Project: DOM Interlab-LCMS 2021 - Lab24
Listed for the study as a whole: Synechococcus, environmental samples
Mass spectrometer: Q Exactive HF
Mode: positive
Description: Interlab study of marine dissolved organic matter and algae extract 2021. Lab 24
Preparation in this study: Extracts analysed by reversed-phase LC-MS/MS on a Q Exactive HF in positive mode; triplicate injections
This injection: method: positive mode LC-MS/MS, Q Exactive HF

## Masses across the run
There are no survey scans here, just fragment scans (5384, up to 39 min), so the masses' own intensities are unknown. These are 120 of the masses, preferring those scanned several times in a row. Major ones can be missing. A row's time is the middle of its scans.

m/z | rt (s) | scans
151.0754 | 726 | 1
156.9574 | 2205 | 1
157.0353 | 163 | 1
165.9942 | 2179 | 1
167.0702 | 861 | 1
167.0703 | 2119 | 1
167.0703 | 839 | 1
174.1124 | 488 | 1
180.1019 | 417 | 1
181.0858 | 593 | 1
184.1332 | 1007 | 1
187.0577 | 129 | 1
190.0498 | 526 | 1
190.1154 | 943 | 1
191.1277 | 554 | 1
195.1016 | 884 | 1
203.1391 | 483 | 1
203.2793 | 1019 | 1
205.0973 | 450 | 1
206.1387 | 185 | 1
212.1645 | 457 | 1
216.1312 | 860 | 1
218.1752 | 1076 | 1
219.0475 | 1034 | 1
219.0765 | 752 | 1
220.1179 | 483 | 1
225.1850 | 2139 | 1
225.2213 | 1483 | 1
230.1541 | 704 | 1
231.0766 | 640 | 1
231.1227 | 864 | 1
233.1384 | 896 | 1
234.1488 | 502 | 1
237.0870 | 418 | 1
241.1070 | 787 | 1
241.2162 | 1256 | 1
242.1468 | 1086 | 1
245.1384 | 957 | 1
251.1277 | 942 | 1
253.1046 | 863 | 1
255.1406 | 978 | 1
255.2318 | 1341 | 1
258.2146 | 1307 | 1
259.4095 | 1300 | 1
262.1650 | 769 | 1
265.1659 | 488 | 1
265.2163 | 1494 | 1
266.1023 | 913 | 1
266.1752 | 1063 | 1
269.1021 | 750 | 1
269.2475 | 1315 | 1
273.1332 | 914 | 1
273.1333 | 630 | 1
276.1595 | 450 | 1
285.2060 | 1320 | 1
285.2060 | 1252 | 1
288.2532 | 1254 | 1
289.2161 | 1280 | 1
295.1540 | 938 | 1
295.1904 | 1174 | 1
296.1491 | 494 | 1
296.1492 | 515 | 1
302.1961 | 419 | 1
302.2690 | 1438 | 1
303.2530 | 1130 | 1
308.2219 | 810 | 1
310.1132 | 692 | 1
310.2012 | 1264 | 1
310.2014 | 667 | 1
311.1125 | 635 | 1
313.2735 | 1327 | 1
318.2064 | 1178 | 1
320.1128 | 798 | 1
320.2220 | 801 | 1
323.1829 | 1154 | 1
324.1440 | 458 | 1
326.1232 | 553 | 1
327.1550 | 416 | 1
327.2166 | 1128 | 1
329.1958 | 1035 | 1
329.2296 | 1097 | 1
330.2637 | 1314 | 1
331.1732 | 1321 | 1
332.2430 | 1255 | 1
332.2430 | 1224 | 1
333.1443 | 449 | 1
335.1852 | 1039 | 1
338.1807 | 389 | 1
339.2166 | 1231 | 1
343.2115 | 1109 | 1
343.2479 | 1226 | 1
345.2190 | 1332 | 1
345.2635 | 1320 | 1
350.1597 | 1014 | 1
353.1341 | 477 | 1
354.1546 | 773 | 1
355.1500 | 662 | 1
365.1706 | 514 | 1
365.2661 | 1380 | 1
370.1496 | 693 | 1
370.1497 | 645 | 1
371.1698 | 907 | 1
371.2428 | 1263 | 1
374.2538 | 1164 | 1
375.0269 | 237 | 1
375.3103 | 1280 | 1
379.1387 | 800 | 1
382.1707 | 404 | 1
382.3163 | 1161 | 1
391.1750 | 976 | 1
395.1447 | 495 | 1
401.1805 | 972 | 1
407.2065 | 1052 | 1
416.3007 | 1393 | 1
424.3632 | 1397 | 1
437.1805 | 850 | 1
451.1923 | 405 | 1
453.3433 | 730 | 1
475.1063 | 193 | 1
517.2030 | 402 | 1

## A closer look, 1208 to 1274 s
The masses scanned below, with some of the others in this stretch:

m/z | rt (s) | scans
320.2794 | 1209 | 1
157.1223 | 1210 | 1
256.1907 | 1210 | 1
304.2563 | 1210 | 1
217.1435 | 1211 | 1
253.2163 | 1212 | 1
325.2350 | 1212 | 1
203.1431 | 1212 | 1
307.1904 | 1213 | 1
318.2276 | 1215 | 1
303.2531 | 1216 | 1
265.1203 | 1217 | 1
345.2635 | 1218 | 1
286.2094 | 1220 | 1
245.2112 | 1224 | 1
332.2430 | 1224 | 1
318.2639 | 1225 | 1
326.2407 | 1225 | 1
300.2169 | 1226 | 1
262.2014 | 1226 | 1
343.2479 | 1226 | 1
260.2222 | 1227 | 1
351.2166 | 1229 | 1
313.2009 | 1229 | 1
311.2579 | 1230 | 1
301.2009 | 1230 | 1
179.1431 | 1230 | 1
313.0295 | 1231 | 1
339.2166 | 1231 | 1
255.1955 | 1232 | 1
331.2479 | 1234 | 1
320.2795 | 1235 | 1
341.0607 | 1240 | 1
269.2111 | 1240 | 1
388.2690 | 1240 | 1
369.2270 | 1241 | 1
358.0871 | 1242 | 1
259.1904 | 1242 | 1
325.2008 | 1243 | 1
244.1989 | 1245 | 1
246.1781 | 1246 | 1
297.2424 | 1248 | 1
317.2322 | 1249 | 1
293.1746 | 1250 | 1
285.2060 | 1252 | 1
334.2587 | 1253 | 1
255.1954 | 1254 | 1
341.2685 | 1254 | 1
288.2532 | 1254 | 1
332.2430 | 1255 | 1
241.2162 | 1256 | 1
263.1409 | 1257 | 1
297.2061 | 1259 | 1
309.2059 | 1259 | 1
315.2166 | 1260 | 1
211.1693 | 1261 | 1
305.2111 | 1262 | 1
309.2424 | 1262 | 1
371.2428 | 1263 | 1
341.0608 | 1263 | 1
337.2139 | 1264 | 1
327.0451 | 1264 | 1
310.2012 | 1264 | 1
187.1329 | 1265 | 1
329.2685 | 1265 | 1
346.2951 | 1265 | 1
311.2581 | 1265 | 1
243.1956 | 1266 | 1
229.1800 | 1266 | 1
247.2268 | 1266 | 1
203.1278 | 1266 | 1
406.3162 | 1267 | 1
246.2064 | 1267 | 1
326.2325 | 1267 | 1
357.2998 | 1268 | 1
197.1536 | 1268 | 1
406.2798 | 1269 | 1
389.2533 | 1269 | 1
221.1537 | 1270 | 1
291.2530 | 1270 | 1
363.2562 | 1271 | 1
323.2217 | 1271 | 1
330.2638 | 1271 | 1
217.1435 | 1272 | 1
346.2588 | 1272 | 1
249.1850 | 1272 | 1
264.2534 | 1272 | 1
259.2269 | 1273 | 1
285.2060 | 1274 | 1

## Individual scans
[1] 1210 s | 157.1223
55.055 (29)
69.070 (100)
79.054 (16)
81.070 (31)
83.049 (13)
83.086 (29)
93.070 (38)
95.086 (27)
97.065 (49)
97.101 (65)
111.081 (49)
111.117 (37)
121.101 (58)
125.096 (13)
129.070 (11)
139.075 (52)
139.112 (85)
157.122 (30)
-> Assigned ions: 139.112 C9H15O+, 97.101 C7H13+, 69.070 C5H9+. C9H17O2+; most likely C9H16O2 as [M+H]+. No structure assigned. Likely class: Lactones.
Candidates for C9H16O2 [M+H]+, with the chance of each: Hept-trans-2-en-1-yl acetate, CCCCC=CCOC(C)=O (0.03) | hex-2-en-1-yl propanoate, CCCC=CCOC(=O)CC (0.03) | Delta-nonalactone, CCCCC1CCCC(=O)O1 (0.03) | Allyl hexanoate, C=CCOC(=O)CCCCC (0.03) | something else (0.88)

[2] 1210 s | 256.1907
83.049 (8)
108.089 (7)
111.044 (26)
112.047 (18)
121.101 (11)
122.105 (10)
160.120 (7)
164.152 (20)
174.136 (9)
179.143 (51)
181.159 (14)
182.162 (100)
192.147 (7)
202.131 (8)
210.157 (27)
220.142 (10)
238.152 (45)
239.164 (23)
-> Neutral losses: NH3 to 239.164, C2H5NO2 to 181.159. C14H26NO3+; most likely C14H22O3 as [M+NH4]+. No structure assigned. Some main peaks are unassigned, so the spectrum may be mixed.

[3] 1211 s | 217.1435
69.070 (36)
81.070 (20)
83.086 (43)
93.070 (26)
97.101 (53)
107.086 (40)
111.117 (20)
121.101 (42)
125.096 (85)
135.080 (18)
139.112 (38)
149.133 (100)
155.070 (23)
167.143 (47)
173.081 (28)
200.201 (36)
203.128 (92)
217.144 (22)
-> Peaks explained: 203.128 C10H19O4+, 125.096 C8H13O+. C11H21O4+; most likely C11H20O4 as [M+H]+. No structure assigned.

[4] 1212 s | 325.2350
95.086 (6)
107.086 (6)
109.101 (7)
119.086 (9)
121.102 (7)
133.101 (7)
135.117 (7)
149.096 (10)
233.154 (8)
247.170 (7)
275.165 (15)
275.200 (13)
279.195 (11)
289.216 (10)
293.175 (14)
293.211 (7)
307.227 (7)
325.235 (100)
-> Composition C17H34NaO4+; not identified further. This ion alone may not settle the call.

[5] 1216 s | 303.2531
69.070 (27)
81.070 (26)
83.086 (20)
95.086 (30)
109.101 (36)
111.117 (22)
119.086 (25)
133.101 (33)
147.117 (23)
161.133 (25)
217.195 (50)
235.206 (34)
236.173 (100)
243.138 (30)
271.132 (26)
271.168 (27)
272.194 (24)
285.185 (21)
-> Peaks explained: 235.206 C16H27O+, 217.195 C16H25+, 133.101 C10H13+, 109.101 C8H13+, 95.086 C7H11+, 69.070 C5H9+. C17H35O4+; most likely C17H34O4 as [M+H]+. No structure assigned. Likely class: Fatty Acyls.

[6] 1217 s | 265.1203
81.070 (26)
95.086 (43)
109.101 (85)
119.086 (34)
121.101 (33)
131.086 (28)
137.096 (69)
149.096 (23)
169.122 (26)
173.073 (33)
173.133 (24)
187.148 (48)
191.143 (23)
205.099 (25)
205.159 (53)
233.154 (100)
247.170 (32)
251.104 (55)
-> Neutral losses: C2H4O2 to 205.099. Composition C13H22KO3+; not identified further. This ion alone may not settle the call.

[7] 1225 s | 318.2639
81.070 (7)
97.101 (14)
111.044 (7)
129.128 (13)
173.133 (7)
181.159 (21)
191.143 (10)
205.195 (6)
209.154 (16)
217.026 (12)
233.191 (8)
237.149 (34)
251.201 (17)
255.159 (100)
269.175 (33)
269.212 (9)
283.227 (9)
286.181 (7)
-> Tentative composition C17H36NO4+. This ion alone may not settle the call. Some main peaks are unassigned, so the spectrum may be mixed.

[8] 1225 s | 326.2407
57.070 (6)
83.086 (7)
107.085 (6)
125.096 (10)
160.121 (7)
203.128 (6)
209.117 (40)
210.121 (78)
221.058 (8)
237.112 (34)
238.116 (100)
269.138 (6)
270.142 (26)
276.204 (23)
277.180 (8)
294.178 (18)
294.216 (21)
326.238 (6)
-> Neutral losses: CH4O to 294.216. Small ions: 125.096 C8H13O+, 107.085 C8H11+, 83.086 C6H11+, 57.070 C4H9+. No confident formula. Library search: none.

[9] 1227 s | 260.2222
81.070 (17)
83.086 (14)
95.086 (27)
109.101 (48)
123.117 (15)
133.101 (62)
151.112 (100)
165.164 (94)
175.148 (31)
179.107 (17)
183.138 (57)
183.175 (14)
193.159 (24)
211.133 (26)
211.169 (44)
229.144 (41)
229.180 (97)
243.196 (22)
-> Neutral losses: NH3 to 243.196, CH5N to 229.180. C14H30NO3+; most likely C14H26O3 as [M+NH4]+. No structure assigned.

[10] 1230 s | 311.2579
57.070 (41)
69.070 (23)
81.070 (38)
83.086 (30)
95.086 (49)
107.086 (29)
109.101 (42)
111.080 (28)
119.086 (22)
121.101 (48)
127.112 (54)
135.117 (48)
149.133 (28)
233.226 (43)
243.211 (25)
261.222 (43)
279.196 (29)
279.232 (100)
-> Neutral losses: CH4O to 279.232. Assigned ions: 279.232 C18H31O2+, 127.112 C8H15O+, 121.101 C9H13+, 95.086 C7H11+. Likely the lipid FA 18:2;O methyl ester (C19H34O3, [M+H]+).

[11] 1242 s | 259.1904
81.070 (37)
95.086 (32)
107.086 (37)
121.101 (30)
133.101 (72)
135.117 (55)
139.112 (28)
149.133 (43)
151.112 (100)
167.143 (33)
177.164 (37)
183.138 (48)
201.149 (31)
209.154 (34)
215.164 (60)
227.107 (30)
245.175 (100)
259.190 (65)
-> Assigned product ions: 245.175 C13H25O4+, 215.164 C12H23O3+, 135.117 C10H15+, 133.101 C10H13+. Composition C14H27O4+; not identified further.

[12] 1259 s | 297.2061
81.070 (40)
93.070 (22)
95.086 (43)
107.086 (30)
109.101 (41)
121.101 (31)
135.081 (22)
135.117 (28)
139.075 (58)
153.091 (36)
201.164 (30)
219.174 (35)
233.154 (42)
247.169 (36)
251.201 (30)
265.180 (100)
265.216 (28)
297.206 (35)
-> Peaks explained: 265.180 C16H25O3+, 233.154 C15H21O2+, 139.075 C8H11O2+, 109.101 C8H13+, 95.086 C7H11+, 81.070 C6H9+. Composition C17H29O4+; not identified further.

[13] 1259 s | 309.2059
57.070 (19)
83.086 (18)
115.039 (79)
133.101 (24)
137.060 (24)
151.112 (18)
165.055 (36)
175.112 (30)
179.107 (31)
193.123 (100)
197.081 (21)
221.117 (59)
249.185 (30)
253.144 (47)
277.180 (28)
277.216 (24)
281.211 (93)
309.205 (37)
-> Peaks explained: 281.211 C17H29O3+, 193.123 C12H17O2+, 115.039 C5H7O3+. Composition C18H29O4+; not identified further.

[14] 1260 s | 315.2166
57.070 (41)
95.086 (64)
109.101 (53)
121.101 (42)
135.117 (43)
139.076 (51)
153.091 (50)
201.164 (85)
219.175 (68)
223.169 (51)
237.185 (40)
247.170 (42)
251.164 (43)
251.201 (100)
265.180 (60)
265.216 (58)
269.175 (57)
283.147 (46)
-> Assigned ions: 251.201 C16H27O2+, 219.175 C15H23O+, 201.164 C15H21+, 95.086 C7H11+. C17H31O5+; most likely C17H30O5 as [M+H]+. No structure assigned.

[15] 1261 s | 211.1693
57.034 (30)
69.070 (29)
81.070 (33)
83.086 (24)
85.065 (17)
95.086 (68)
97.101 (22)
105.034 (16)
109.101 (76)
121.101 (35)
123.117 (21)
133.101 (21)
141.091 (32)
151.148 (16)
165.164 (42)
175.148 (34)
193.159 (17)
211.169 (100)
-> Fragments: 175.148 C13H19+, 165.164 C12H21+, 121.101 C9H13+, 109.101 C8H13+, 95.086 C7H11+, 81.070 C6H9+. Composition C13H23O2+; not identified further.

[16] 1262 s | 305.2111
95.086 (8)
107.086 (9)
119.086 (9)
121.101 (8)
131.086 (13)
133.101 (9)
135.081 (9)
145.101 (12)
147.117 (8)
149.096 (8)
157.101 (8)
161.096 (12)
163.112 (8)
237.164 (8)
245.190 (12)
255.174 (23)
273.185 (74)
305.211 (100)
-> Peaks explained: 273.185 C18H25O2+, 255.174 C18H23O+, 161.096 C11H13O+, 131.086 C10H11+. Composition C19H29O3+; not identified further.

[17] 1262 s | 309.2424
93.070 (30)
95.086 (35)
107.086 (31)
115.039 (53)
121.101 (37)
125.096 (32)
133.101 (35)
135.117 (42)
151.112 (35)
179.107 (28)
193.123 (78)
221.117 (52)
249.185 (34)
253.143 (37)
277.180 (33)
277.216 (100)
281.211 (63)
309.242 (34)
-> Fragment formulas: 277.216 C18H29O2+, 193.123 C12H17O2+. Composition C19H33O3+; not identified further.

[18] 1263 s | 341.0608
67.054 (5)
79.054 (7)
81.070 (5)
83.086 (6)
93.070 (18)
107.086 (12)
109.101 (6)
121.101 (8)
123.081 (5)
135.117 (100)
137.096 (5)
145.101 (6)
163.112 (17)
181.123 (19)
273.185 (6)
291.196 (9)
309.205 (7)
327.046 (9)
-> Small ions: 135.117 C10H15+, 121.101 C9H13+, 107.086 C8H11+, 93.070 C7H9+, 79.054 C6H7+. Formula candidates: C13H18BrN4O2+, score 0.33. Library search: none.

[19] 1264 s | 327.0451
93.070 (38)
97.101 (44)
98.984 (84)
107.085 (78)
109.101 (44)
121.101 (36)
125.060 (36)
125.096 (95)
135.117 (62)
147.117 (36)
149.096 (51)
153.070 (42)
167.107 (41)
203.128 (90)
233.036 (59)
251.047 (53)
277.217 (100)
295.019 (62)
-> Neutral losses: CH4O to 295.019. Small ions: 125.096 C8H13O+, 109.101 C8H13+, 107.085 C8H11+, 97.101 C7H13+, 93.070 C7H9+. No confident formula. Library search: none.

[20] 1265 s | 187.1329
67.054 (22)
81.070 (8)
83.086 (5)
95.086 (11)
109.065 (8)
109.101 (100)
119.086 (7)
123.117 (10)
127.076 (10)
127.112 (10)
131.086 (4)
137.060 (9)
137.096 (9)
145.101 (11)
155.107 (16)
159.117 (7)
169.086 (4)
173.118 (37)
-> Assigned ions: 173.118 C9H17O3+, 109.101 C8H13+. Composition C10H19O3+; not identified further.

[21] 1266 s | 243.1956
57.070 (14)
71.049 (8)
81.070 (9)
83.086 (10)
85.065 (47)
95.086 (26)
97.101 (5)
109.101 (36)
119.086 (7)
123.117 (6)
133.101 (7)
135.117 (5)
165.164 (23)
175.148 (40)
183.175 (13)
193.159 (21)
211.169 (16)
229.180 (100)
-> Fragment formulas: 229.180 C13H25O3+, 175.148 C13H19+, 165.164 C12H21+, 109.101 C8H13+, 95.086 C7H11+, 85.065 C5H9O+. Composition C14H27O3+; not identified further.

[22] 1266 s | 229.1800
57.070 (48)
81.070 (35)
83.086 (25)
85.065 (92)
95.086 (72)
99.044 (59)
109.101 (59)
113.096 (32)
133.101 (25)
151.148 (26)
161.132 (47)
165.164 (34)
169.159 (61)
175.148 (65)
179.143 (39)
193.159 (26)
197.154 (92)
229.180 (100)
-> Neutral losses: CH4O to 197.154, 3 H2O to 175.148, C2H4O2 to 169.159, CH2O2 + H2O to 165.164. Composition C13H25O3+; not identified further. This scan alone may not settle the call.

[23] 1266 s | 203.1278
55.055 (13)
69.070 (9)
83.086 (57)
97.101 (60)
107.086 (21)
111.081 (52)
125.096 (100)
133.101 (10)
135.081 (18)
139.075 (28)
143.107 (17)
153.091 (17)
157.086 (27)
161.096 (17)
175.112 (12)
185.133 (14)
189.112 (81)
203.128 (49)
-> Fragments: 189.112 C9H17O4+, 125.096 C8H13O+. Composition C10H19O4+; not identified further.

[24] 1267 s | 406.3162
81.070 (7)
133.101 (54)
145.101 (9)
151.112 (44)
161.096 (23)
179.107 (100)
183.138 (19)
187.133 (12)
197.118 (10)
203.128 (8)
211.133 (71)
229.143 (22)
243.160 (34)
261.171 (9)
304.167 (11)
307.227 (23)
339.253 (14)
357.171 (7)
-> Fragment formulas: 211.133 C12H19O3+, 179.107 C11H15O2+, 151.112 C10H15O+, 133.101 C10H13+. Tentative composition C21H44NO6+.

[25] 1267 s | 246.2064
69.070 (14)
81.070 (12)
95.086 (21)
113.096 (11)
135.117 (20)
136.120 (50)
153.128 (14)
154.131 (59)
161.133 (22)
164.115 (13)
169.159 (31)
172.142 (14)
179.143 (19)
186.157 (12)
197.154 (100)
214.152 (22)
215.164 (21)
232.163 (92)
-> Assigned product ions: 215.164 C12H23O3+, 197.154 C12H21O2+, 169.159 C11H21O+, 161.133 C12H17+, 135.117 C10H15+, 95.086 C7H11+. C13H28NO3+; most likely C13H24O3 as [M+NH4]+. No structure assigned.

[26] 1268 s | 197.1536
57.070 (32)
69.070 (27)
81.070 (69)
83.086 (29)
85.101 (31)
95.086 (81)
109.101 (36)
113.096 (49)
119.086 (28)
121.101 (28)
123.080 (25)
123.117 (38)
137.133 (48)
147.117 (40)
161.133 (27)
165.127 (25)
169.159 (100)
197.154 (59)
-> Assigned ions: 169.159 C11H21O+, 95.086 C7H11+, 81.070 C6H9+. Composition C12H21O2+; not identified further.

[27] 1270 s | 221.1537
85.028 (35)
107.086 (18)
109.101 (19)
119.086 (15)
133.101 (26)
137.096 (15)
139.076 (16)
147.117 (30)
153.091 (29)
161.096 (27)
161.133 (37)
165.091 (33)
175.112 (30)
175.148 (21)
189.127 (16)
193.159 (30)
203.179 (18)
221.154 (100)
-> Fragment formulas: 193.159 C13H21O+, 165.091 C10H13O2+, 161.133 C12H17+, 85.028 C4H5O2+. Composition C14H21O2+; not identified further.

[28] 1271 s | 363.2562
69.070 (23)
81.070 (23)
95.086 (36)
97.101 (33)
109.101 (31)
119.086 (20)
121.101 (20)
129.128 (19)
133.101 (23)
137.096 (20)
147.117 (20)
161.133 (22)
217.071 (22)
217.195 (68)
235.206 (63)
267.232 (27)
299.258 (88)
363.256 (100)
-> Small ions: 133.101 C10H13+, 109.101 C8H13+, 97.101 C7H13+, 95.086 C7H11+, 69.070 C5H9+. Formula candidates: C19H39O4S+, score 0.42. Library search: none.

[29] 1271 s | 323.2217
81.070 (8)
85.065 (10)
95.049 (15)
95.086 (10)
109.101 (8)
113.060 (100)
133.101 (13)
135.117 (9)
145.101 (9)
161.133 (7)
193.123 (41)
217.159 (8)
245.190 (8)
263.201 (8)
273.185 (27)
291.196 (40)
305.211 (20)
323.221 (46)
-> Peaks explained: 305.211 C19H29O3+, 291.196 C18H27O3+, 273.185 C18H25O2+, 193.123 C12H17O2+, 113.060 C6H9O2+, 95.049 C6H7O+. Composition C19H31O4+; not identified further.

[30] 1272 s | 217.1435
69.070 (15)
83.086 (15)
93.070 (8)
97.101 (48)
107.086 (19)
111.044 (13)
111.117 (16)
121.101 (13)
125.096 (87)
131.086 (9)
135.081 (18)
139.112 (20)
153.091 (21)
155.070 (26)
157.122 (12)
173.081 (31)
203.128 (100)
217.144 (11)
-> Peaks explained: 203.128 C10H19O4+, 125.096 C8H13O+. C11H21O4+; most likely C11H20O4 as [M+H]+. No structure assigned.

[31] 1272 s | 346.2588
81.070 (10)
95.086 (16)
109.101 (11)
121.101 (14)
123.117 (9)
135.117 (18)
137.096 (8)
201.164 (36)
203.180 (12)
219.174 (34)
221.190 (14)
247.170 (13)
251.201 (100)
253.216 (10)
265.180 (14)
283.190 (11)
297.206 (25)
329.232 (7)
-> Composition C18H36NO5+; not identified further.

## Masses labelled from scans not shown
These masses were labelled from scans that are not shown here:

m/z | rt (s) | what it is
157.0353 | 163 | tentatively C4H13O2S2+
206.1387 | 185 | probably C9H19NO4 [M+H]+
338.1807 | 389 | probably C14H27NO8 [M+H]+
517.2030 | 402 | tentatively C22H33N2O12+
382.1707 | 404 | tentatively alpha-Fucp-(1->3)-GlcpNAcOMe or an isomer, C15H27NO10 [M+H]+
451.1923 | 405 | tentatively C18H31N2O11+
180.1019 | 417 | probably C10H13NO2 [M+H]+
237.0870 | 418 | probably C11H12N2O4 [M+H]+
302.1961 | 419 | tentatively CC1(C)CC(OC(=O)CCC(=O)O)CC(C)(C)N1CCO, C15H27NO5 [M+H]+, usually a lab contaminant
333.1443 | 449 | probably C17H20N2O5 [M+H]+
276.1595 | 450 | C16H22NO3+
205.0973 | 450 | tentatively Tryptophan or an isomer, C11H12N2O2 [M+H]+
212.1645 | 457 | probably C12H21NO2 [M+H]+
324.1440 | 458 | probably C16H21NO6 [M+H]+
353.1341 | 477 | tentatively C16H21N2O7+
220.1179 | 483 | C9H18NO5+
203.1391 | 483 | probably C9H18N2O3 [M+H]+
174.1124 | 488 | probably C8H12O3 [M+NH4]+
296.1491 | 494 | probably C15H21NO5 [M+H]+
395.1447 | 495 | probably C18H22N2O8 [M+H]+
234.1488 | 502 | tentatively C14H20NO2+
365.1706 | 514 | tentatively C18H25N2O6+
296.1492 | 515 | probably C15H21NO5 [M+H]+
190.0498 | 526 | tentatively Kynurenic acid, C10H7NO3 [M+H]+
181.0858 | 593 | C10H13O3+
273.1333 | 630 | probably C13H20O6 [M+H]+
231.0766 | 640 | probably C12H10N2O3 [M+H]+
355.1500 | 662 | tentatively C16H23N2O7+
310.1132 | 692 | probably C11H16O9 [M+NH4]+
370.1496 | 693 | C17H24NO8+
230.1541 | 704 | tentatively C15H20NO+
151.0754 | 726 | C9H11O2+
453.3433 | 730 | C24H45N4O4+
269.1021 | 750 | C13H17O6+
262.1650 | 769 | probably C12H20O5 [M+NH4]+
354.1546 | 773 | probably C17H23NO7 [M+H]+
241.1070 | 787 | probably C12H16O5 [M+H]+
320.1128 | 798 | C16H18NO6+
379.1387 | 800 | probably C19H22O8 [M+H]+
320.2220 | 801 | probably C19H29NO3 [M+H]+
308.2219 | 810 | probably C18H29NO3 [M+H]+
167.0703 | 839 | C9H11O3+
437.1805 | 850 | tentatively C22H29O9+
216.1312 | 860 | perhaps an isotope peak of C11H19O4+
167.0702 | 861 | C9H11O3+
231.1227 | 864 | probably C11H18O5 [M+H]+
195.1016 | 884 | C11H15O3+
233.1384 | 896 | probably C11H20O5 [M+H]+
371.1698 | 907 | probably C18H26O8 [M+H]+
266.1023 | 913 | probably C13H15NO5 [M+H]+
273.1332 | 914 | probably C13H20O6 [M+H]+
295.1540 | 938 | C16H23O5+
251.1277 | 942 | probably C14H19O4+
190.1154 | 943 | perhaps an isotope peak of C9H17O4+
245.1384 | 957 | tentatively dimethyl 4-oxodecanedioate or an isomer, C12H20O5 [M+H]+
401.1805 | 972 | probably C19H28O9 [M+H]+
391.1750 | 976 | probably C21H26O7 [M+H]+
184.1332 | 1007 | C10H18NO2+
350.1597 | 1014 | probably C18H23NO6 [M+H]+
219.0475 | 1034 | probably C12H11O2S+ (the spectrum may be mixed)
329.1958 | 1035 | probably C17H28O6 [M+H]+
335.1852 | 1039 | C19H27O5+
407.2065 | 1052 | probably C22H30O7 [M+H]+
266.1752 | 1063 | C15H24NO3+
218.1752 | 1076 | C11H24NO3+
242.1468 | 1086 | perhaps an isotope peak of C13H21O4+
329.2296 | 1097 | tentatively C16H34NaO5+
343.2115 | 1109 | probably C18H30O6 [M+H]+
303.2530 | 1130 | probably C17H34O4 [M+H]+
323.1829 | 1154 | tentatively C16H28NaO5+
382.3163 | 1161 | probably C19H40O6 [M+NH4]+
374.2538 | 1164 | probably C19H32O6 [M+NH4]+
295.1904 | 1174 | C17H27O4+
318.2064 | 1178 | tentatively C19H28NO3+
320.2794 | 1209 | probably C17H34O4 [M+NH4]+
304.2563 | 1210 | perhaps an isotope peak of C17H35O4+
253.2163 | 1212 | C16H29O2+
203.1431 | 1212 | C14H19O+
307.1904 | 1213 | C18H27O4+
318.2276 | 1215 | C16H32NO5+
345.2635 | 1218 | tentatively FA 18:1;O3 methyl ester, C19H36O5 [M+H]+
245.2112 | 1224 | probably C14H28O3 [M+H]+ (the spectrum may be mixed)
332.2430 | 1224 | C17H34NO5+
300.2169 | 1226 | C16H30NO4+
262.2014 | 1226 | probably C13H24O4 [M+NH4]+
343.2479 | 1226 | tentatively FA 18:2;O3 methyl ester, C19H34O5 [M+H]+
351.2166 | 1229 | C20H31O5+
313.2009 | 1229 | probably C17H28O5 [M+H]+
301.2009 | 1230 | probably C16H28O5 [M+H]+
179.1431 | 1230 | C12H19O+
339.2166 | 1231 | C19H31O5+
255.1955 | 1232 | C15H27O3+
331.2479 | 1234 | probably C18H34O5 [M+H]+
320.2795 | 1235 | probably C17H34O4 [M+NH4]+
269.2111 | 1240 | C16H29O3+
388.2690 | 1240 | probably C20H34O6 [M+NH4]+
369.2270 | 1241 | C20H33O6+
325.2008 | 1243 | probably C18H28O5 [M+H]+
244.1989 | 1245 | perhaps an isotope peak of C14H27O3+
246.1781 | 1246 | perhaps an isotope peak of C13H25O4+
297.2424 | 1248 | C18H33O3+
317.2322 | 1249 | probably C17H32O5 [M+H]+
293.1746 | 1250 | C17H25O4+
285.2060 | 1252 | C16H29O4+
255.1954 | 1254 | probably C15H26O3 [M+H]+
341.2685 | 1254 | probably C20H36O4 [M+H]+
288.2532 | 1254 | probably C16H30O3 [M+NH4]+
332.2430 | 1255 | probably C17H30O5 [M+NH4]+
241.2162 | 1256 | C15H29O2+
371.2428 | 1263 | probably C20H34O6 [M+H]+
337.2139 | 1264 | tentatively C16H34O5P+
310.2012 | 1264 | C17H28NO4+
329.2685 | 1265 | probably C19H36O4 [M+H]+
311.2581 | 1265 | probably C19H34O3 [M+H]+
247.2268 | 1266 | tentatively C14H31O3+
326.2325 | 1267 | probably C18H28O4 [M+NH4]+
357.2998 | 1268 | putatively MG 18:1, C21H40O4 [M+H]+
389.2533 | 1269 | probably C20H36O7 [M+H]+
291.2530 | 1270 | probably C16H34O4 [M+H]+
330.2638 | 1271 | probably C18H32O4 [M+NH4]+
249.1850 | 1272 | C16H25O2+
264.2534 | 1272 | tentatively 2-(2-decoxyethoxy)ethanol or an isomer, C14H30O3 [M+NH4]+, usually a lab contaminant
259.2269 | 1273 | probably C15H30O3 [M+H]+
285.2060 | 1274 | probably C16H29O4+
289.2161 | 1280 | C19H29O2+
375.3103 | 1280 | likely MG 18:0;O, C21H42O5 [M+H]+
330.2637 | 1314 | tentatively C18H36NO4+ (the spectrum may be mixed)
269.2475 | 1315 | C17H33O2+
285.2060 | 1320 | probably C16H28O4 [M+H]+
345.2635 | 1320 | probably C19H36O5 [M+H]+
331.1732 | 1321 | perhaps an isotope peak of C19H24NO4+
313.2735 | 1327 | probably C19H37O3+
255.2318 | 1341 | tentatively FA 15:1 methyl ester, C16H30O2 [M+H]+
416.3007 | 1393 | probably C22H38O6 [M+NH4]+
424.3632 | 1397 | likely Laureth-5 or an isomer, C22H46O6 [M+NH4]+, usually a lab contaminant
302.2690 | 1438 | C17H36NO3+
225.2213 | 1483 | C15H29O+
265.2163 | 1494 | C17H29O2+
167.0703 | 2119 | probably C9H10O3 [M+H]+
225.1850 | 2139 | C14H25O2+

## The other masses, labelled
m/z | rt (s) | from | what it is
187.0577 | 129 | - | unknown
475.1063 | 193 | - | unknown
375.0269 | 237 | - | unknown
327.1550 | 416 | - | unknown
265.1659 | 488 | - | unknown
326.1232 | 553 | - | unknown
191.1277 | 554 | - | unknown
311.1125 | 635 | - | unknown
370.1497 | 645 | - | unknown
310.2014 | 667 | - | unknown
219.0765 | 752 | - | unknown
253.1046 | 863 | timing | probably [M+Na]+ of the molecule that gives 231.1227 (C11H18O5)
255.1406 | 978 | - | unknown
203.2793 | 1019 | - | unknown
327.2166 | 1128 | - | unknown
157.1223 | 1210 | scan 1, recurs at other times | probably C9H16O2 [M+H]+ (perhaps background, or a peak's tail)
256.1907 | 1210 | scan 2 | probably C14H22O3 [M+NH4]+ (the spectrum may be mixed)
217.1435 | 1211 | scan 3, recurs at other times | probably C11H20O4 [M+H]+ (perhaps background, or a peak's tail)
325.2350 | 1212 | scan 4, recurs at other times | probably C17H34NaO4+ (perhaps background, or a peak's tail)
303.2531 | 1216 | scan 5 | probably C17H34O4 [M+H]+
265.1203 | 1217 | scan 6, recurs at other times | probably C13H22KO3+ (perhaps background, or a peak's tail)
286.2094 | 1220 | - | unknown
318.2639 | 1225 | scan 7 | tentatively C17H36NO4+ (the spectrum may be mixed)
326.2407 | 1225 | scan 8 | unknown
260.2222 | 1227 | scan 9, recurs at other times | probably C14H26O3 [M+NH4]+ (perhaps background, or a peak's tail)
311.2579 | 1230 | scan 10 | likely FA 18:2;O methyl ester, C19H34O3 [M+H]+
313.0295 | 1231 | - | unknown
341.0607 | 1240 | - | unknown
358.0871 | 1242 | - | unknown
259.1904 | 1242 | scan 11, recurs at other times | C14H27O4+ (perhaps background, or a peak's tail)
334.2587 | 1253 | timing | probably [M+NH4]+ of the molecule that gives 317.2322 (C17H32O5)
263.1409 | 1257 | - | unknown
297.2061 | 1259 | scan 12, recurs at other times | C17H29O4+ (perhaps background, or a peak's tail)
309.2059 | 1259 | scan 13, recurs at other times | C18H29O4+ (perhaps background, or a peak's tail)
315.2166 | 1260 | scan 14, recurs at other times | probably C17H30O5 [M+H]+ (perhaps background, or a peak's tail)
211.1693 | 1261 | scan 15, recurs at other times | C13H23O2+ (perhaps background, or a peak's tail)
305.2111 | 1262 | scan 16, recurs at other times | C19H29O3+ (perhaps background, or a peak's tail)
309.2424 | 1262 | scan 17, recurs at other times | C19H33O3+ (perhaps background, or a peak's tail)
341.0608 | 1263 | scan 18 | unknown
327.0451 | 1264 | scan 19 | unknown
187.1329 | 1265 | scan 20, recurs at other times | C10H19O3+ (perhaps background, or a peak's tail)
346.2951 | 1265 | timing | probably [M+NH4]+ of the molecule that gives 329.2685 (C19H36O4)
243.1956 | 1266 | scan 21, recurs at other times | C14H27O3+ (perhaps background, or a peak's tail)
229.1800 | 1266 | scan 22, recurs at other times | probably C13H25O3+ (perhaps background, or a peak's tail)
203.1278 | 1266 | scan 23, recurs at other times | C10H19O4+ (perhaps background, or a peak's tail)
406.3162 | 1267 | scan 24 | tentatively C21H44NO6+
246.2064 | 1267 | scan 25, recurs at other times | probably C13H24O3 [M+NH4]+ (perhaps background, or a peak's tail)
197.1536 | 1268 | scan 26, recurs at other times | C12H21O2+ (perhaps background, or a peak's tail)
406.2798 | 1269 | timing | probably [M+NH4]+ of the molecule that gives 389.2533 (C20H36O7)
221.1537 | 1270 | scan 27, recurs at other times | C14H21O2+ (perhaps background, or a peak's tail)
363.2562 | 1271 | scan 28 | unknown
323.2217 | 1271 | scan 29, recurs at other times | C19H31O4+ (perhaps background, or a peak's tail)
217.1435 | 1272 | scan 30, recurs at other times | probably C11H20O4 [M+H]+ (perhaps background, or a peak's tail)
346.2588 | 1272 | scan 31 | C18H36NO5+
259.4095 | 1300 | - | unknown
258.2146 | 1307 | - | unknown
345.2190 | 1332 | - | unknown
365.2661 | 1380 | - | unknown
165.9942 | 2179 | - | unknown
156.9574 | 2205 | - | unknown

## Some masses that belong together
- At 864 s, 2 masses probably come from one molecule, C11H18O5: 231.1227 [M+H]+ and 253.1046 [M+Na]+.
- At 1249 s, 2 masses probably come from one molecule, C17H32O5: 317.2322 [M+H]+ and 334.2587 [M+NH4]+.
- At 1265 s, 2 masses probably come from one molecule, C19H36O4: 329.2685 [M+H]+ and 346.2951 [M+NH4]+.
- At 1269 s, 2 masses probably come from one molecule, C20H36O7: 389.2533 [M+H]+ and 406.2798 [M+NH4]+.